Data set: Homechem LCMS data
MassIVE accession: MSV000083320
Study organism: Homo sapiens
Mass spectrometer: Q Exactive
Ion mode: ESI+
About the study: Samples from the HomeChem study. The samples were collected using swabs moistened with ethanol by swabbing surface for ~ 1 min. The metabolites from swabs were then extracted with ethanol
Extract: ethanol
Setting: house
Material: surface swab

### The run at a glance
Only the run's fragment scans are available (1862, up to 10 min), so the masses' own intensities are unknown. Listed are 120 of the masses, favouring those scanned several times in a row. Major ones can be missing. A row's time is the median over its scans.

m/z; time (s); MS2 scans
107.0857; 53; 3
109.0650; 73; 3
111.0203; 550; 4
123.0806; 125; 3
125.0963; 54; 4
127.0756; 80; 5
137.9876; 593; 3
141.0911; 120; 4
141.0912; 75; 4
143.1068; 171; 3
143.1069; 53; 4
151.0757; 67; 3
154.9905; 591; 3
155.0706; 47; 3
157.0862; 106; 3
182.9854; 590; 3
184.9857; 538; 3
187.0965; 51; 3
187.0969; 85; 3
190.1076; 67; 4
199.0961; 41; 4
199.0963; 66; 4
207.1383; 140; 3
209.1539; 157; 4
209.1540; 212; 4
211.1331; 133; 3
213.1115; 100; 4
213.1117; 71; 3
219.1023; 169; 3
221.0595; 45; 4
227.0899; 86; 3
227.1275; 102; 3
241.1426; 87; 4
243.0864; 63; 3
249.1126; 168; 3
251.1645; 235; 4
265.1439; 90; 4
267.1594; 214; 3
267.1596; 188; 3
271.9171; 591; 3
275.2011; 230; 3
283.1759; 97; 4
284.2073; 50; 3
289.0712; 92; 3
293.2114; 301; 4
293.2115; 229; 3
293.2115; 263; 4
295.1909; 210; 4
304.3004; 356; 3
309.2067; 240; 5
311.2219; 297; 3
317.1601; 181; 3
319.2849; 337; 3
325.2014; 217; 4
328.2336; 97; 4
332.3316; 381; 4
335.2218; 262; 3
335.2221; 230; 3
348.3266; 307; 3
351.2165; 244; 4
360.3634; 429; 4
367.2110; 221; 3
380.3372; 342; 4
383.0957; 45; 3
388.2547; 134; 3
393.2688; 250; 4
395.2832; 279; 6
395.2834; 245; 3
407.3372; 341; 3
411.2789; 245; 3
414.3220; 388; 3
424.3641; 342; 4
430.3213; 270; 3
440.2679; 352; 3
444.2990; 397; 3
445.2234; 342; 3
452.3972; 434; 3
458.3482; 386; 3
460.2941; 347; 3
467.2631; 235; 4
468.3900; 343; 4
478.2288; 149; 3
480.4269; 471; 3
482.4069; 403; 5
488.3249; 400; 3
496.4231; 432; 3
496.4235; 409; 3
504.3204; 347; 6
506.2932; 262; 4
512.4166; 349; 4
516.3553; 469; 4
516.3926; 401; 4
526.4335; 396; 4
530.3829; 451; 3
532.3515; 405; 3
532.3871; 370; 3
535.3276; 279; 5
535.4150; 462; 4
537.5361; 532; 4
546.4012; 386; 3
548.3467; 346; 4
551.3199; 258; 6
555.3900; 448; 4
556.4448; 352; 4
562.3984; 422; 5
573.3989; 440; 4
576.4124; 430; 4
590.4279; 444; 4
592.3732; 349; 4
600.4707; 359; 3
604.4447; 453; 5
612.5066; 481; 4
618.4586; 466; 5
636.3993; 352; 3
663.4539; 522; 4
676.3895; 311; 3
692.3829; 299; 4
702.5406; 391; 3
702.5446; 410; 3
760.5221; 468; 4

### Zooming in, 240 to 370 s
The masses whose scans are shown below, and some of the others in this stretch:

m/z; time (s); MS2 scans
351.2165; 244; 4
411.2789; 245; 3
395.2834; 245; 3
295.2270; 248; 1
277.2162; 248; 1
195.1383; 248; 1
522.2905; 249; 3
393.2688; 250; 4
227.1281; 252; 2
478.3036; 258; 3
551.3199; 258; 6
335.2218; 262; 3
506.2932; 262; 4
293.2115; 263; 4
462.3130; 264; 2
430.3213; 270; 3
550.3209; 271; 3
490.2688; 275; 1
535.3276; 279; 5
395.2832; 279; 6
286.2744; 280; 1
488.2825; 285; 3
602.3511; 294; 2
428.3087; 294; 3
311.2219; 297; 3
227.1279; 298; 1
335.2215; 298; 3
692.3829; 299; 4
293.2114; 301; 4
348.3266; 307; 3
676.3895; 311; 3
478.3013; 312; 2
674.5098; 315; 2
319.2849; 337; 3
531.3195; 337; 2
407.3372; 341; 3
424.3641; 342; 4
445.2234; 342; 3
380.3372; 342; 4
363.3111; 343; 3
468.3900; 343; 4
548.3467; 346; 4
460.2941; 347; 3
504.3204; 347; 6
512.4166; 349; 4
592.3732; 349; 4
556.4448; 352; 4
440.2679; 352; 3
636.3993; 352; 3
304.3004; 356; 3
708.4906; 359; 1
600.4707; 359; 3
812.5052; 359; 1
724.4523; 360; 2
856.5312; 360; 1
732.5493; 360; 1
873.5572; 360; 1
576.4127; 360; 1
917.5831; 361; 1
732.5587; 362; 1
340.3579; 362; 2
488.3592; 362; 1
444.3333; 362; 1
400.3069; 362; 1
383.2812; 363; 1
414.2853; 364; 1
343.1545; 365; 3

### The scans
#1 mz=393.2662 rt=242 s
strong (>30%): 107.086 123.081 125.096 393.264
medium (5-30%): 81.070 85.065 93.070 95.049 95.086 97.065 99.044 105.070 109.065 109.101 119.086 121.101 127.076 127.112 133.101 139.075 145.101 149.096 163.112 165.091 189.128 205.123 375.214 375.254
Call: Ion formula probably C23H37O5+. Estimated probability 0.79.
Assigned peaks: 81.070 = C6H9+; 85.065 = C5H9O+; 93.070 = C7H9+; 95.049 = C6H7O+; 95.086 = C7H11+; 97.065 = C6H9O+; 99.044 = C5H7O2+; 105.070 = C8H9+; 107.086 = C8H11+; 109.065 = C7H9O+; 109.101 = C8H13+; 119.086 = C9H11+; 121.101 = C9H13+; 123.081 = C8H11O+; 125.096 = C8H13O+; 127.076 = C7H11O2+; 127.112 = C8H15O+; 133.101 = C10H13+; 139.075 = C8H11O2+; 145.101 = C11H13+; 149.096 = C10H13O+; 163.112 = C11H15O+; 165.091 = C10H13O2+; 189.128 = C13H17O+; 205.123 = C13H17O2+; 375.254 = C23H35O4+ (loss of H2O); 393.264 = C23H37O5+ (precursor)

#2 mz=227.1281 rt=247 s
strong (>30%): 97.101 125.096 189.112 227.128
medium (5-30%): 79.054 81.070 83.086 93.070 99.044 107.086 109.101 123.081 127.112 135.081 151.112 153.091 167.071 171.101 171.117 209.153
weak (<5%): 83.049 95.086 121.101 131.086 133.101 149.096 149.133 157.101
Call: Composition C12H19O4+; not identified further. May be an in-source fragment. Estimated probability 1.00.
Assigned peaks: 79.054 = C6H7+; 81.070 = C6H9+; 83.049 = C5H7O+; 83.086 = C6H11+; 93.070 = C7H9+; 95.086 = C7H11+; 97.101 = C7H13+; 99.044 = C5H7O2+; 107.086 = C8H11+; 109.101 = C8H13+; 121.101 = C9H13+; 123.081 = C8H11O+; 125.096 = C8H13O+; 127.112 = C8H15O+; 131.086 = C10H11+; 133.101 = C10H13+ (loss of C2H6O4); 135.081 = C9H11O+ (loss of C3H8O3); 149.096 = C10H13O+ (loss of C2H6O3); 149.133 = C11H17+ (loss of CH2O4); 151.112 = C10H15O+ (loss of C2H4O3); 153.091 = C9H13O2+ (loss of C3H6O2); 167.071 = C9H11O3+ (loss of C3H8O); 171.101 = C9H15O3+ (loss of C3H4O); 189.112 = C9H17O4+ (loss of C3H2); 227.128 = C12H19O4+ (precursor)

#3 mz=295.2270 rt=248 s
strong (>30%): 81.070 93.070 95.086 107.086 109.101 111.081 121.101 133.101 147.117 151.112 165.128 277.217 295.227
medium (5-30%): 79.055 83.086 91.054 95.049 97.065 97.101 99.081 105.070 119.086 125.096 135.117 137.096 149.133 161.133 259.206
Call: Composition C18H31O3+; not identified further. Estimated probability 1.00.
Assigned peaks: 79.055 = C6H7+; 81.070 = C6H9+; 83.086 = C6H11+; 91.054 = C7H7+; 93.070 = C7H9+; 95.049 = C6H7O+; 95.086 = C7H11+; 97.065 = C6H9O+; 97.101 = C7H13+; 99.081 = C6H11O+; 105.070 = C8H9+; 107.086 = C8H11+; 109.101 = C8H13+; 111.081 = C7H11O+; 119.086 = C9H11+; 121.101 = C9H13+; 125.096 = C8H13O+; 133.101 = C10H13+; 135.117 = C10H15+; 137.096 = C9H13O+; 147.117 = C11H15+; 149.133 = C11H17+; 151.112 = C10H15O+; 161.133 = C12H17+; 165.128 = C11H17O+; 259.206 = C18H27O+ (loss of 2 H2O); 277.217 = C18H29O2+ (loss of H2O); 295.227 = C18H31O3+ (precursor)

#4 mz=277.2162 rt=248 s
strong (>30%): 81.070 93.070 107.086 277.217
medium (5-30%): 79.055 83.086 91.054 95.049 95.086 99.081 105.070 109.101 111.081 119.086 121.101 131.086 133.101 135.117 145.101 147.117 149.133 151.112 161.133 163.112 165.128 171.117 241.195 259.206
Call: Composition C18H29O2+; not identified further. Estimated probability 1.00.
Assigned peaks: 79.055 = C6H7+; 81.070 = C6H9+; 83.086 = C6H11+; 91.054 = C7H7+; 93.070 = C7H9+; 95.049 = C6H7O+; 95.086 = C7H11+; 99.081 = C6H11O+; 105.070 = C8H9+; 107.086 = C8H11+; 109.101 = C8H13+; 111.081 = C7H11O+; 119.086 = C9H11+; 121.101 = C9H13+; 131.086 = C10H11+; 133.101 = C10H13+; 135.117 = C10H15+; 145.101 = C11H13+; 147.117 = C11H15+; 149.133 = C11H17+; 151.112 = C10H15O+; 161.133 = C12H17+; 163.112 = C11H15O+; 165.128 = C11H17O+; 241.195 = C18H25+ (loss of 2 H2O); 259.206 = C18H27O+ (loss of H2O); 277.217 = C18H29O2+ (precursor)

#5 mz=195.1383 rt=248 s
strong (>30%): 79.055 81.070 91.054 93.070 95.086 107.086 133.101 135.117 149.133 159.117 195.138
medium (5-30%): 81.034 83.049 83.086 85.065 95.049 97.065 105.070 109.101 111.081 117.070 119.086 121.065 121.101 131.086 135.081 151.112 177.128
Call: Composition C12H19O2+; not identified further. Estimated probability 1.00.
Assigned peaks: 79.055 = C6H7+; 81.034 = C5H5O+; 81.070 = C6H9+; 83.049 = C5H7O+; 83.086 = C6H11+; 85.065 = C5H9O+; 91.054 = C7H7+; 93.070 = C7H9+; 95.049 = C6H7O+; 95.086 = C7H11+; 97.065 = C6H9O+ (loss of C6H10O); 105.070 = C8H9+ (loss of C4H10O2); 107.086 = C8H11+ (loss of C4H8O2); 109.101 = C8H13+ (loss of C4H6O2); 111.081 = C7H11O+ (loss of C5H8O); 117.070 = C9H9+; 119.086 = C9H11+ (loss of C3H8O2); 121.065 = C8H9O+ (loss of C4H10O); 121.101 = C9H13+ (loss of C3H6O2); 131.086 = C10H11+; 133.101 = C10H13+ (loss of C2H6O2); 135.081 = C9H11O+ (loss of C3H8O); 135.117 = C10H15+ (loss of C2H4O2); 149.133 = C11H17+ (loss of CH2O2); 151.112 = C10H15O+ (loss of C2H4O); 159.117 = C12H15+ (loss of 2 H2O); 177.128 = C12H17O+ (loss of H2O); 195.138 = C12H19O2+ (precursor)

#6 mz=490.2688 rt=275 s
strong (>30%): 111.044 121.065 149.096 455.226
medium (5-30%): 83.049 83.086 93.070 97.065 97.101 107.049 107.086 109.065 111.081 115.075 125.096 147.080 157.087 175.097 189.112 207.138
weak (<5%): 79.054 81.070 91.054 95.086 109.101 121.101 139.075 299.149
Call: Small ions: 157.087 C8H13O3+, 149.096 C10H13O+, 125.096 C8H13O+, 121.065 C8H9O+, 115.075 C6H11O2+, 111.081 C7H11O+, 111.044 C6H7O2+, 109.065 C7H9O+, 107.086 C8H11+, 107.049 C7H7O+, 97.101 C7H13+, 97.065 C6H9O+, 93.070 C7H9+, 83.086 C6H11+, 83.049 C5H7O+.

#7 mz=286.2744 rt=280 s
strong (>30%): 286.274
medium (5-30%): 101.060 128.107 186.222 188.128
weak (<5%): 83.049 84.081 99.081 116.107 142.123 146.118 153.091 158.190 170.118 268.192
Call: Likely formula C17H36NO2 ([M]+, ion C17H36NO2+). Estimated probability 0.82. Likely class: Fatty Acyls.
Chance of each structure for C17H36NO2 [M]+: 19% CCCCCCCCCC[N+](C)(C)CCCCC(=O)O (in silico); 81% something else
Assigned peaks: 83.049 = C5H7O+; 99.081 = C6H11O+; 101.060 = C5H9O2+; 116.107 = C6H14NO+; 128.107 = C7H14NO+; 146.118 = C7H16NO2+; 158.190 = C10H24N+; 186.222 = C12H28N+; 286.274 = C17H36NO2+ (precursor)

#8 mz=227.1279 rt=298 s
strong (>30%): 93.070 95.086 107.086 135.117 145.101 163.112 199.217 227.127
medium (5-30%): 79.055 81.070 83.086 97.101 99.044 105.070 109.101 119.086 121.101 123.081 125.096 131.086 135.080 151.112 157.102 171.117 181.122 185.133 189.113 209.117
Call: Likely formula C12H18O4 ([M+H]+, ion C12H19O4+). Estimated probability 0.83.
Assigned peaks: 79.055 = C6H7+; 81.070 = C6H9+; 83.086 = C6H11+; 93.070 = C7H9+; 95.086 = C7H11+; 97.101 = C7H13+; 99.044 = C5H7O2+; 105.070 = C8H9+; 107.086 = C8H11+; 109.101 = C8H13+; 119.086 = C9H11+; 121.101 = C9H13+; 123.081 = C8H11O+; 125.096 = C8H13O+; 131.086 = C10H11+; 135.080 = C9H11O+ (loss of C3H8O3); 135.117 = C10H15+ (loss of C2H4O4); 145.101 = C11H13+; 151.112 = C10H15O+ (loss of C2H4O3); 163.112 = C11H15O+ (loss of CH2O2 + H2O); 181.122 = C11H17O2+ (loss of CH2O2); 189.113 = C9H17O4+ (loss of C3H2); 209.117 = C12H17O3+ (loss of H2O); 227.127 = C12H19O4+ (precursor)

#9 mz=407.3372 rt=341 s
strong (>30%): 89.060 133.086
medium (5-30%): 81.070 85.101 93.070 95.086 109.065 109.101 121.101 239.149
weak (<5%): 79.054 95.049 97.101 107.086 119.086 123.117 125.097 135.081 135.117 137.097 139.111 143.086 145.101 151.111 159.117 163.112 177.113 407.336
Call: Tentatively Laureth-5, CCCCCCCCCCCCOCCOCCOCCOCCOCCO or a related isomer (C22H46O6, [M+H]+). Estimated probability 0.55. Likely class: Organooxygen compounds.
Chance of each structure for C22H46O6 [M+H]+: 15% Laureth-5, CCCCCCCCCCCCOCCOCCOCCOCCOCCO; 85% something else
Assigned peaks: 81.070 = C6H9+; 85.101 = C6H13+; 93.070 = C7H9+; 95.086 = C7H11+; 97.101 = C7H13+; 107.086 = C8H11+; 109.065 = C7H9O+; 109.101 = C8H13+; 121.101 = C9H13+; 125.097 = C8H13O+; 135.081 = C9H11O+; 135.117 = C10H15+; 145.101 = C11H13+; 239.149 = C10H23O6+; 407.336 = C22H47O6+ (precursor)

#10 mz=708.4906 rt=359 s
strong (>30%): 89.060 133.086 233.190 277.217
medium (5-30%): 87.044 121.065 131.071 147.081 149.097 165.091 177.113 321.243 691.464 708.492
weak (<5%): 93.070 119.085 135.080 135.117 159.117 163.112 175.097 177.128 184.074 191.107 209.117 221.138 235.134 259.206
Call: Tentatively Octoxynol-11, CC(C)(C)CC(C)(C)c1ccc(OCCOCCOCCOCCOCCOCCOCCOCCOCCOCCOCCO)cc1 (C36H66O12, [M+NH4]+). Estimated probability 0.58.
Chance of each structure for C36H66O12 [M+NH4]+: 58% Octoxynol-11, CC(C)(C)CC(C)(C)c1ccc(OCCOCCOCCOCCOCCOCCOCCOCCOCCOCCOCCO)cc1; 8% CCCCCCCCc1ccc(OCCOCCOCCOCCOCCOCCOCCOCCOCCOCCOCCO)cc1; 34% something else
Assigned peaks: 87.044 = C4H7O2+; 89.060 = C4H9O2+; 121.065 = C8H9O+; 131.071 = C6H11O3+; 133.086 = C6H13O3+; 135.080 = C9H11O+; 147.081 = C10H11O+; 149.097 = C10H13O+; 163.112 = C11H15O+; 165.091 = C10H13O2+; 175.097 = C8H15O4+; 177.113 = C8H17O4+; 233.190 = C16H25O+; 277.217 = C18H29O2+; 321.243 = C20H33O3+; 691.464 = C36H67O12+ (loss of NH3); 708.492 = C36H70NO12+ (precursor)

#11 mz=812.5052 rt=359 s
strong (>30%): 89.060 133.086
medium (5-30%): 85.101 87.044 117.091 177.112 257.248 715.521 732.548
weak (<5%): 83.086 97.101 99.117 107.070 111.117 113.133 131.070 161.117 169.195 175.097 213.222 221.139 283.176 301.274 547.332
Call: Tentatively CCCCCCCCCCCCOCCOCCOCCOCCOCCOCCOCCOCCOCCOCCOCCOCCOS(=O)(=O)O or a related isomer (C36H74O16S, [M+NH4]+). Estimated probability 0.55.
Assigned peaks: 85.101 = C6H13+; 87.044 = C4H7O2+; 89.060 = C4H9O2+; 117.091 = C6H13O2+; 133.086 = C6H13O3+; 177.112 = C8H17O4+; 257.248 = C16H33O2+; 301.274 = C18H37O3+; 715.521 = C36H75O13+ (loss of H3NO3S)

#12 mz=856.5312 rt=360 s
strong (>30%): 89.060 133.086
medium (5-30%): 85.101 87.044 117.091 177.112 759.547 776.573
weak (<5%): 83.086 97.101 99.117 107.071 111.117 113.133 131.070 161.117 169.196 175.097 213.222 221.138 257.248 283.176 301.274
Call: Tentatively CCCCCCCCCCCCOCCOCCOCCOCCOCCOCCOCCOCCOCCOCCOCCOCCOCCOS(=O)(=O)O or a related isomer (C38H78O17S, [M+NH4]+). Estimated probability 0.53.
Assigned peaks: 85.101 = C6H13+; 87.044 = C4H7O2+; 89.060 = C4H9O2+; 117.091 = C6H13O2+; 133.086 = C6H13O3+; 177.112 = C8H17O4+; 257.248 = C16H33O2+; 759.547 = C38H79O14+ (loss of H3NO3S)

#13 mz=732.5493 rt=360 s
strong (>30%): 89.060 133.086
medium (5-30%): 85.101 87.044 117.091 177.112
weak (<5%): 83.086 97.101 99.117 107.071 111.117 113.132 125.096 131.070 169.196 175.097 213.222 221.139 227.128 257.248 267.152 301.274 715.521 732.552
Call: Tentatively CCCCCCCCCCCCOCCOCCOCCOCCOCCOCCOCCOCCOCCOCCOCCOCCO or a related isomer (C36H74O13, [M+NH4]+). Estimated probability 0.55. Likely class: Organooxygen compounds.
Assigned peaks: 85.101 = C6H13+; 87.044 = C4H7O2+; 89.060 = C4H9O2+; 117.091 = C6H13O2+; 133.086 = C6H13O3+; 177.112 = C8H17O4+; 257.248 = C16H33O2+; 732.552 = C36H78NO13+ (precursor)

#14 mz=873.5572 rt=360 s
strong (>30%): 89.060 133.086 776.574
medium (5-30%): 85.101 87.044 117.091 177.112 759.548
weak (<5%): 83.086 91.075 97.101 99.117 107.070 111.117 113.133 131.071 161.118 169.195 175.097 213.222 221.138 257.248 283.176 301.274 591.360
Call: Small ions: 133.086 C6H13O3+, 117.091 C6H13O2+, 89.060 C4H9O2+, 87.044 C4H7O2+, 85.101 C6H13+.

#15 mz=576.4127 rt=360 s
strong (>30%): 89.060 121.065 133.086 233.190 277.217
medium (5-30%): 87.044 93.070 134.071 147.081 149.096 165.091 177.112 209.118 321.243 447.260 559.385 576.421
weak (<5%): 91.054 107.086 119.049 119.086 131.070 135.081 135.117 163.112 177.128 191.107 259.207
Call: Tentatively Anapoe-X-114, CC(C)(C)CC(C)(C)c1ccc(OCCOCCOCCOCCOCCOCCOCCOCCO)cc1 (C30H54O9, [M+NH4]+). Estimated probability 0.52.
Chance of each structure for C30H54O9 [M+NH4]+: 52% Anapoe-X-114, CC(C)(C)CC(C)(C)c1ccc(OCCOCCOCCOCCOCCOCCOCCOCCO)cc1; 11% CCCCCCCCc1ccc(OCCOCCOCCOCCOCCOCCOCCOCCO)cc1; 37% something else
Assigned peaks: 87.044 = C4H7O2+; 89.060 = C4H9O2+; 93.070 = C7H9+; 121.065 = C8H9O+; 133.086 = C6H13O3+; 147.081 = C10H11O+; 149.096 = C10H13O+; 165.091 = C10H13O2+; 177.112 = C8H17O4+; 209.118 = C12H17O3+; 233.190 = C16H25O+; 277.217 = C18H29O2+; 447.260 = C22H39O9+; 559.385 = C30H55O9+ (loss of NH3)

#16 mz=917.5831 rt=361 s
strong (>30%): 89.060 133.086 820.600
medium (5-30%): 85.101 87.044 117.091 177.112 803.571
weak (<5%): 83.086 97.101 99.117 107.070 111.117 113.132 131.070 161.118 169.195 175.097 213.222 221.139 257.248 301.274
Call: Ion formula probably C40H89N2O18S+. Another ion of the same compound would help confirm this. Estimated probability 0.68.
Assigned peaks: 85.101 = C6H13+; 87.044 = C4H7O2+; 89.060 = C4H9O2+; 117.091 = C6H13O2+; 133.086 = C6H13O3+; 177.112 = C8H17O4+; 803.571 = C39H83N2O12S+

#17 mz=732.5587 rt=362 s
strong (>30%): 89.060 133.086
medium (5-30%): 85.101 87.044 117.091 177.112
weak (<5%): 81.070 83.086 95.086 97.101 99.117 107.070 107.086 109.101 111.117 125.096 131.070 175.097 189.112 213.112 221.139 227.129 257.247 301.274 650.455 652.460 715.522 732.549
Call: Small ions: 133.086 C6H13O3+, 117.091 C6H13O2+, 89.060 C4H9O2+, 87.044 C4H7O2+, 85.101 C6H13+.

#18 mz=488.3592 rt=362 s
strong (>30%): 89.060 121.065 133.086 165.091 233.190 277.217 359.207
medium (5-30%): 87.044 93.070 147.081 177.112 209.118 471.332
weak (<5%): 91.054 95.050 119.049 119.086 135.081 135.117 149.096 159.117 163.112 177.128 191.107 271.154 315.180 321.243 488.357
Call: Likely CC(C)(C)CC(C)(C)c1ccc(OCCOCCOCCOCCOCCOCCO)cc1 (C26H46O7, [M+NH4]+). Estimated probability 0.78. Likely class: Benzene and substituted derivatives.
Chance of each structure for C26H46O7 [M+NH4]+: 78% CC(C)(C)CC(C)(C)c1ccc(OCCOCCOCCOCCOCCOCCO)cc1; 22% something else
Assigned peaks: 87.044 = C4H7O2+; 93.070 = C7H9+; 121.065 = C8H9O+; 147.081 = C10H11O+; 149.096 = C10H13O+; 165.091 = C10H13O2+; 209.118 = C12H17O3+; 233.190 = C16H25O+ (*CCOc1ccc(C(C)(C)CC(C)(C)C)cc1); 271.154 = C14H23O5+; 359.207 = C18H31O7+ (*c1ccc(OCCOCCOCCOCCOCCOCCO)cc1); 471.332 = C26H47O7+ (loss of NH3); 488.357 = C26H50NO7+ (precursor)

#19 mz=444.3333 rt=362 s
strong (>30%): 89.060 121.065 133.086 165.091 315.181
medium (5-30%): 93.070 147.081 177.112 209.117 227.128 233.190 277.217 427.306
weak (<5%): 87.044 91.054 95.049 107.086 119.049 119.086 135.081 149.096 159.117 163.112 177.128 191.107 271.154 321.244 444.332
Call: Likely CC(C)(C)CC(C)(C)c1ccc(OCCOCCOCCOCCOCCO)cc1 (C24H42O6, [M+NH4]+). Estimated probability 0.76. Likely class: Benzene and substituted derivatives.
Chance of each structure for C24H42O6 [M+NH4]+: 76% CC(C)(C)CC(C)(C)c1ccc(OCCOCCOCCOCCOCCO)cc1; 24% something else
Assigned peaks: 93.070 = C7H9+; 121.065 = C8H9O+; 147.081 = C10H11O+; 165.091 = C10H13O2+; 209.117 = C12H17O3+; 227.128 = C12H19O4+; 233.190 = C16H25O+ (*CCOc1ccc(C(C)(C)CC(C)(C)C)cc1); 271.154 = C14H23O5+; 315.181 = C16H27O6+ (*c1ccc(OCCOCCOCCOCCOCCO)cc1); 427.306 = C24H43O6+ (loss of NH3); 444.332 = C24H46NO6+ (precursor)

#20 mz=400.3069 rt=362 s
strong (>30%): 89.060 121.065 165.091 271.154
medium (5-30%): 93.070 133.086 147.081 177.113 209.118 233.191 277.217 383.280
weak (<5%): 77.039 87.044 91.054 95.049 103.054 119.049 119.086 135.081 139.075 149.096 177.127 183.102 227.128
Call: Likely Triton X-45(n=4), CC(C)(C)CC(C)(C)c1ccc(OCCOCCOCCOCCO)cc1 (C22H38O5, [M+NH4]+). Estimated probability 0.79. Likely class: Benzene and substituted derivatives.
Chance of each structure for C22H38O5 [M+NH4]+: 79% Triton X-45(n=4), CC(C)(C)CC(C)(C)c1ccc(OCCOCCOCCOCCO)cc1; 21% something else
Assigned peaks: 93.070 = C7H9+; 121.065 = C8H9O+; 147.081 = C10H11O+; 165.091 = C10H13O2+; 209.118 = C12H17O3+; 271.154 = C14H23O5+ (*c1ccc(OCCOCCOCCOCCO)cc1); 383.280 = C22H39O5+ (loss of NH3)

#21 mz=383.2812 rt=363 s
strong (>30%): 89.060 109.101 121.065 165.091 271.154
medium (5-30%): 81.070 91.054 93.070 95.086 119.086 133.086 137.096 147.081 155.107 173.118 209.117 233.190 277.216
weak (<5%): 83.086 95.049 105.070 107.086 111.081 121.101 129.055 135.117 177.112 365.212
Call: Appears at about the same time as scan 20, and together they fit one molecule, C22H38O5, as [M+NH4]+ there and [M+H]+ here. Tentatively Triton X-45(n=4), CC(C)(C)CC(C)(C)c1ccc(OCCOCCOCCOCCO)cc1 (C22H38O5, [M+H]+). Estimated probability 0.69. Likely class: Benzene and substituted derivatives. A better scan would help confirm this.
Chance of each structure for C22H38O5 [M+H]+: 69% Triton X-45(n=4), CC(C)(C)CC(C)(C)c1ccc(OCCOCCOCCOCCO)cc1; 31% something else
Assigned peaks: 81.070 = C6H9+; 83.086 = C6H11+; 91.054 = C7H7+; 93.070 = C7H9+; 95.049 = C6H7O+; 95.086 = C7H11+; 107.086 = C8H11+; 109.101 = C8H13+; 119.086 = C9H11+; 121.065 = C8H9O+; 121.101 = C9H13+; 137.096 = C9H13O+; 147.081 = C10H11O+; 155.107 = C9H15O2+; 165.091 = C10H13O2+; 173.118 = C9H17O3+; 209.117 = C12H17O3+; 233.190 = C16H25O+; 271.154 = C14H23O5+; 277.216 = C18H29O2+

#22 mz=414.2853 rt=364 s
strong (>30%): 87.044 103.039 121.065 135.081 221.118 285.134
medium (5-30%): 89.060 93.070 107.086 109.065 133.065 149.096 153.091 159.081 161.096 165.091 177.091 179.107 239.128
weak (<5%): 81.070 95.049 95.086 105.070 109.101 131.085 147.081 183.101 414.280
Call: Likely formula C22H36O6 ([M+NH4]+, ion C22H40NO6+). Estimated probability 0.87.
Chance of each structure for C22H36O6 [M+NH4]+: 11% CC(C)(C)CC(C)(C)c1ccc(OCCOCCOCCOCC(=O)O)cc1 (in silico); 8% 2-[2-[2-[2-(4-octylphenoxy)ethoxy]ethoxy]ethoxy]acetic acid, CCCCCCCCc1ccc(OCCOCCOCCOCC(=O)O)cc1; 5% CCCCCC(C)(C)c1ccc(OCCOCCOCCOCC(=O)O)cc1; 76% something else
Assigned peaks: 81.070 = C6H9+; 87.044 = C4H7O2+; 93.070 = C7H9+; 95.086 = C7H11+; 103.039 = C4H7O3+; 105.070 = C8H9+; 107.086 = C8H11+; 109.065 = C7H9O+; 121.065 = C8H9O+; 133.065 = C9H9O+; 135.081 = C9H11O+; 149.096 = C10H13O+; 153.091 = C9H13O2+; 159.081 = C11H11O+; 161.096 = C11H13O+; 165.091 = C10H13O2+; 177.091 = C11H13O2+; 179.107 = C11H15O2+; 183.101 = C10H15O3+; 221.118 = C13H17O3+; 239.128 = C13H19O4+; 285.134 = C14H21O6+

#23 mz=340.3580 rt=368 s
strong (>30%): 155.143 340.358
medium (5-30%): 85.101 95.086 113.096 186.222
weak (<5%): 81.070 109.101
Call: Composition C22H46NO+; not identified further. Estimated probability 1.00.
Assigned peaks: 81.070 = C6H9+; 85.101 = C6H13+; 95.086 = C7H11+; 113.096 = C7H13O+; 155.143 = C10H19O+; 186.222 = C12H28N+; 340.358 = C22H46NO+ (precursor)

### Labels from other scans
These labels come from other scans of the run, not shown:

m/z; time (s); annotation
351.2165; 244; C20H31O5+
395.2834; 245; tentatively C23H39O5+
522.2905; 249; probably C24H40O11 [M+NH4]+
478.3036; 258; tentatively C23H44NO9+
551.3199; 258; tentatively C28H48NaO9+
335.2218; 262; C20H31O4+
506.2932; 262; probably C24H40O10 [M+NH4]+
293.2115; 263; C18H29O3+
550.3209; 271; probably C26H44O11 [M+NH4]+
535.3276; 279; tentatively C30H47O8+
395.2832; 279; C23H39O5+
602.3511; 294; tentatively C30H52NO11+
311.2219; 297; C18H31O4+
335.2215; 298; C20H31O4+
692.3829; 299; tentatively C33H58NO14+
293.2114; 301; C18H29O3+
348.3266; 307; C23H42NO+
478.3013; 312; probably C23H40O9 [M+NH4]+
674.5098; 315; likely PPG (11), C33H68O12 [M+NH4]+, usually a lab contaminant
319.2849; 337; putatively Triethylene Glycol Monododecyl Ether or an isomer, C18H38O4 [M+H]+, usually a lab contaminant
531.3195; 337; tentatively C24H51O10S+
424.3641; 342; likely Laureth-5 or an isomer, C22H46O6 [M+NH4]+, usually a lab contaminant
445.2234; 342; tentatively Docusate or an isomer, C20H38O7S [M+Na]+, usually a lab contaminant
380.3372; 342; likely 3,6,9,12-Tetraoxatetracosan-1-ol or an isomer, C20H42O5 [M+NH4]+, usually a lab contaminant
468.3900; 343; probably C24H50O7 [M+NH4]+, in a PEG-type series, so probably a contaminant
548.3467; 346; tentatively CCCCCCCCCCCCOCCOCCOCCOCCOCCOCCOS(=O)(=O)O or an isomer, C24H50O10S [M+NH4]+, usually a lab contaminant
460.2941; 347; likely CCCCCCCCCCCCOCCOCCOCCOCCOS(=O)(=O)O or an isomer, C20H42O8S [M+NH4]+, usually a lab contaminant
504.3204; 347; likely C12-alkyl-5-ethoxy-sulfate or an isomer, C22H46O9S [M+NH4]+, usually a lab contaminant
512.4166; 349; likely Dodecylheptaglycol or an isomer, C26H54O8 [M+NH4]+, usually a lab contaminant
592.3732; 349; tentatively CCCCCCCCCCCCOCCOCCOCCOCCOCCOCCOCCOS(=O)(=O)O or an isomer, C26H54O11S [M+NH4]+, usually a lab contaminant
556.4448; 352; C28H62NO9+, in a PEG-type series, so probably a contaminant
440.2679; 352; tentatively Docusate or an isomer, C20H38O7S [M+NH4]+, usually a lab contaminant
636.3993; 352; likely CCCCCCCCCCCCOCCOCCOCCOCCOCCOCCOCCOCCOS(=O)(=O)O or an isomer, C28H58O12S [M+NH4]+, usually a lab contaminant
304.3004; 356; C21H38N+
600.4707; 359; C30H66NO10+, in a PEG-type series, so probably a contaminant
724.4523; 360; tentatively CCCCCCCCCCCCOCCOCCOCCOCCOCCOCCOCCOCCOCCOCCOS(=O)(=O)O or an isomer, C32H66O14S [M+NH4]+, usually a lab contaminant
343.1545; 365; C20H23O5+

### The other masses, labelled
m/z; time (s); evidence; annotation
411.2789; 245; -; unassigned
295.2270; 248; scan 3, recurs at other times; C18H31O3+ (perhaps background, or a peak's tail)
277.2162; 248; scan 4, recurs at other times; C18H29O2+ (perhaps background, or a peak's tail)
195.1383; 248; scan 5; C12H19O2+
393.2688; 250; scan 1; tentatively C23H37O5+
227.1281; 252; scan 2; C12H19O4+
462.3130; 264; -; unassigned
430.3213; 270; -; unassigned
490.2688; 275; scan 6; unassigned
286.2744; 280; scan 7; probably C17H36NO2 [M]+
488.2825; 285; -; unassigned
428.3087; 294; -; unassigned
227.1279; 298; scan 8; probably C12H18O4 [M+H]+
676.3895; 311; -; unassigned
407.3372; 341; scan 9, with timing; probably [M+H]+ of the molecule that gives 424.3641 (likely Laureth-5 or an isomer), usually a lab contaminant
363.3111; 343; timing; probably [M+H]+ of the molecule that gives 380.3372 (likely 3,6,9,12-Tetraoxatetracosan-1-ol or an isomer), usually a lab contaminant
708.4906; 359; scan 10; tentatively Octoxynol-11, C36H66O12 [M+NH4]+, usually a lab contaminant
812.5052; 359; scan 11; tentatively CCCCCCCCCCCCOCCOCCOCCOCCOCCOCCOCCOCCOCCOCCOCCOCCOS(=O)(=O)O or an isomer, C36H74O16S [M+NH4]+, usually a lab contaminant
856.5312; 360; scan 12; tentatively CCCCCCCCCCCCOCCOCCOCCOCCOCCOCCOCCOCCOCCOCCOCCOCCOCCOS(=O)(=O)O or an isomer, C38H78O17S [M+NH4]+, usually a lab contaminant
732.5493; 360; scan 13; tentatively CCCCCCCCCCCCOCCOCCOCCOCCOCCOCCOCCOCCOCCOCCOCCOCCO or an isomer, C36H74O13 [M+NH4]+, usually a lab contaminant
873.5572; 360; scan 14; unassigned
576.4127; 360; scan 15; tentatively Anapoe-X-114, C30H54O9 [M+NH4]+, usually a lab contaminant
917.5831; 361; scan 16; tentatively C40H89N2O18S+
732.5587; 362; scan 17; unassigned
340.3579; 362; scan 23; C22H46NO+
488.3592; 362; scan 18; likely CC(C)(C)CC(C)(C)c1ccc(OCCOCCOCCOCCOCCOCCO)cc1, C26H46O7 [M+NH4]+, usually a lab contaminant
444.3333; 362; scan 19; likely CC(C)(C)CC(C)(C)c1ccc(OCCOCCOCCOCCOCCO)cc1, C24H42O6 [M+NH4]+, usually a lab contaminant
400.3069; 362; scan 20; likely Triton X-45(n=4), C22H38O5 [M+NH4]+, usually a lab contaminant
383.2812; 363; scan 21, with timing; probably [M+H]+ of the molecule that gives 400.3069 (likely Triton X-45(n=4)), usually a lab contaminant
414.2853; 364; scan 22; probably C22H36O6 [M+NH4]+

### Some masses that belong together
- At 342 s, 2 masses probably come from one molecule, likely Laureth-5 or an isomer (C22H46O6), usually a lab contaminant: 424.3641 [M+NH4]+ and 407.3372 [M+H]+.
- At 342 s, 2 masses probably come from one molecule, likely 3,6,9,12-Tetraoxatetracosan-1-ol or an isomer (C20H42O5), usually a lab contaminant: 380.3372 [M+NH4]+ and 363.3111 [M+H]+.
- At 362 s, 2 masses probably come from one molecule, likely Triton X-45(n=4) (C22H38O5), usually a lab contaminant: 400.3069 [M+NH4]+ and 383.2812 [M+H]+.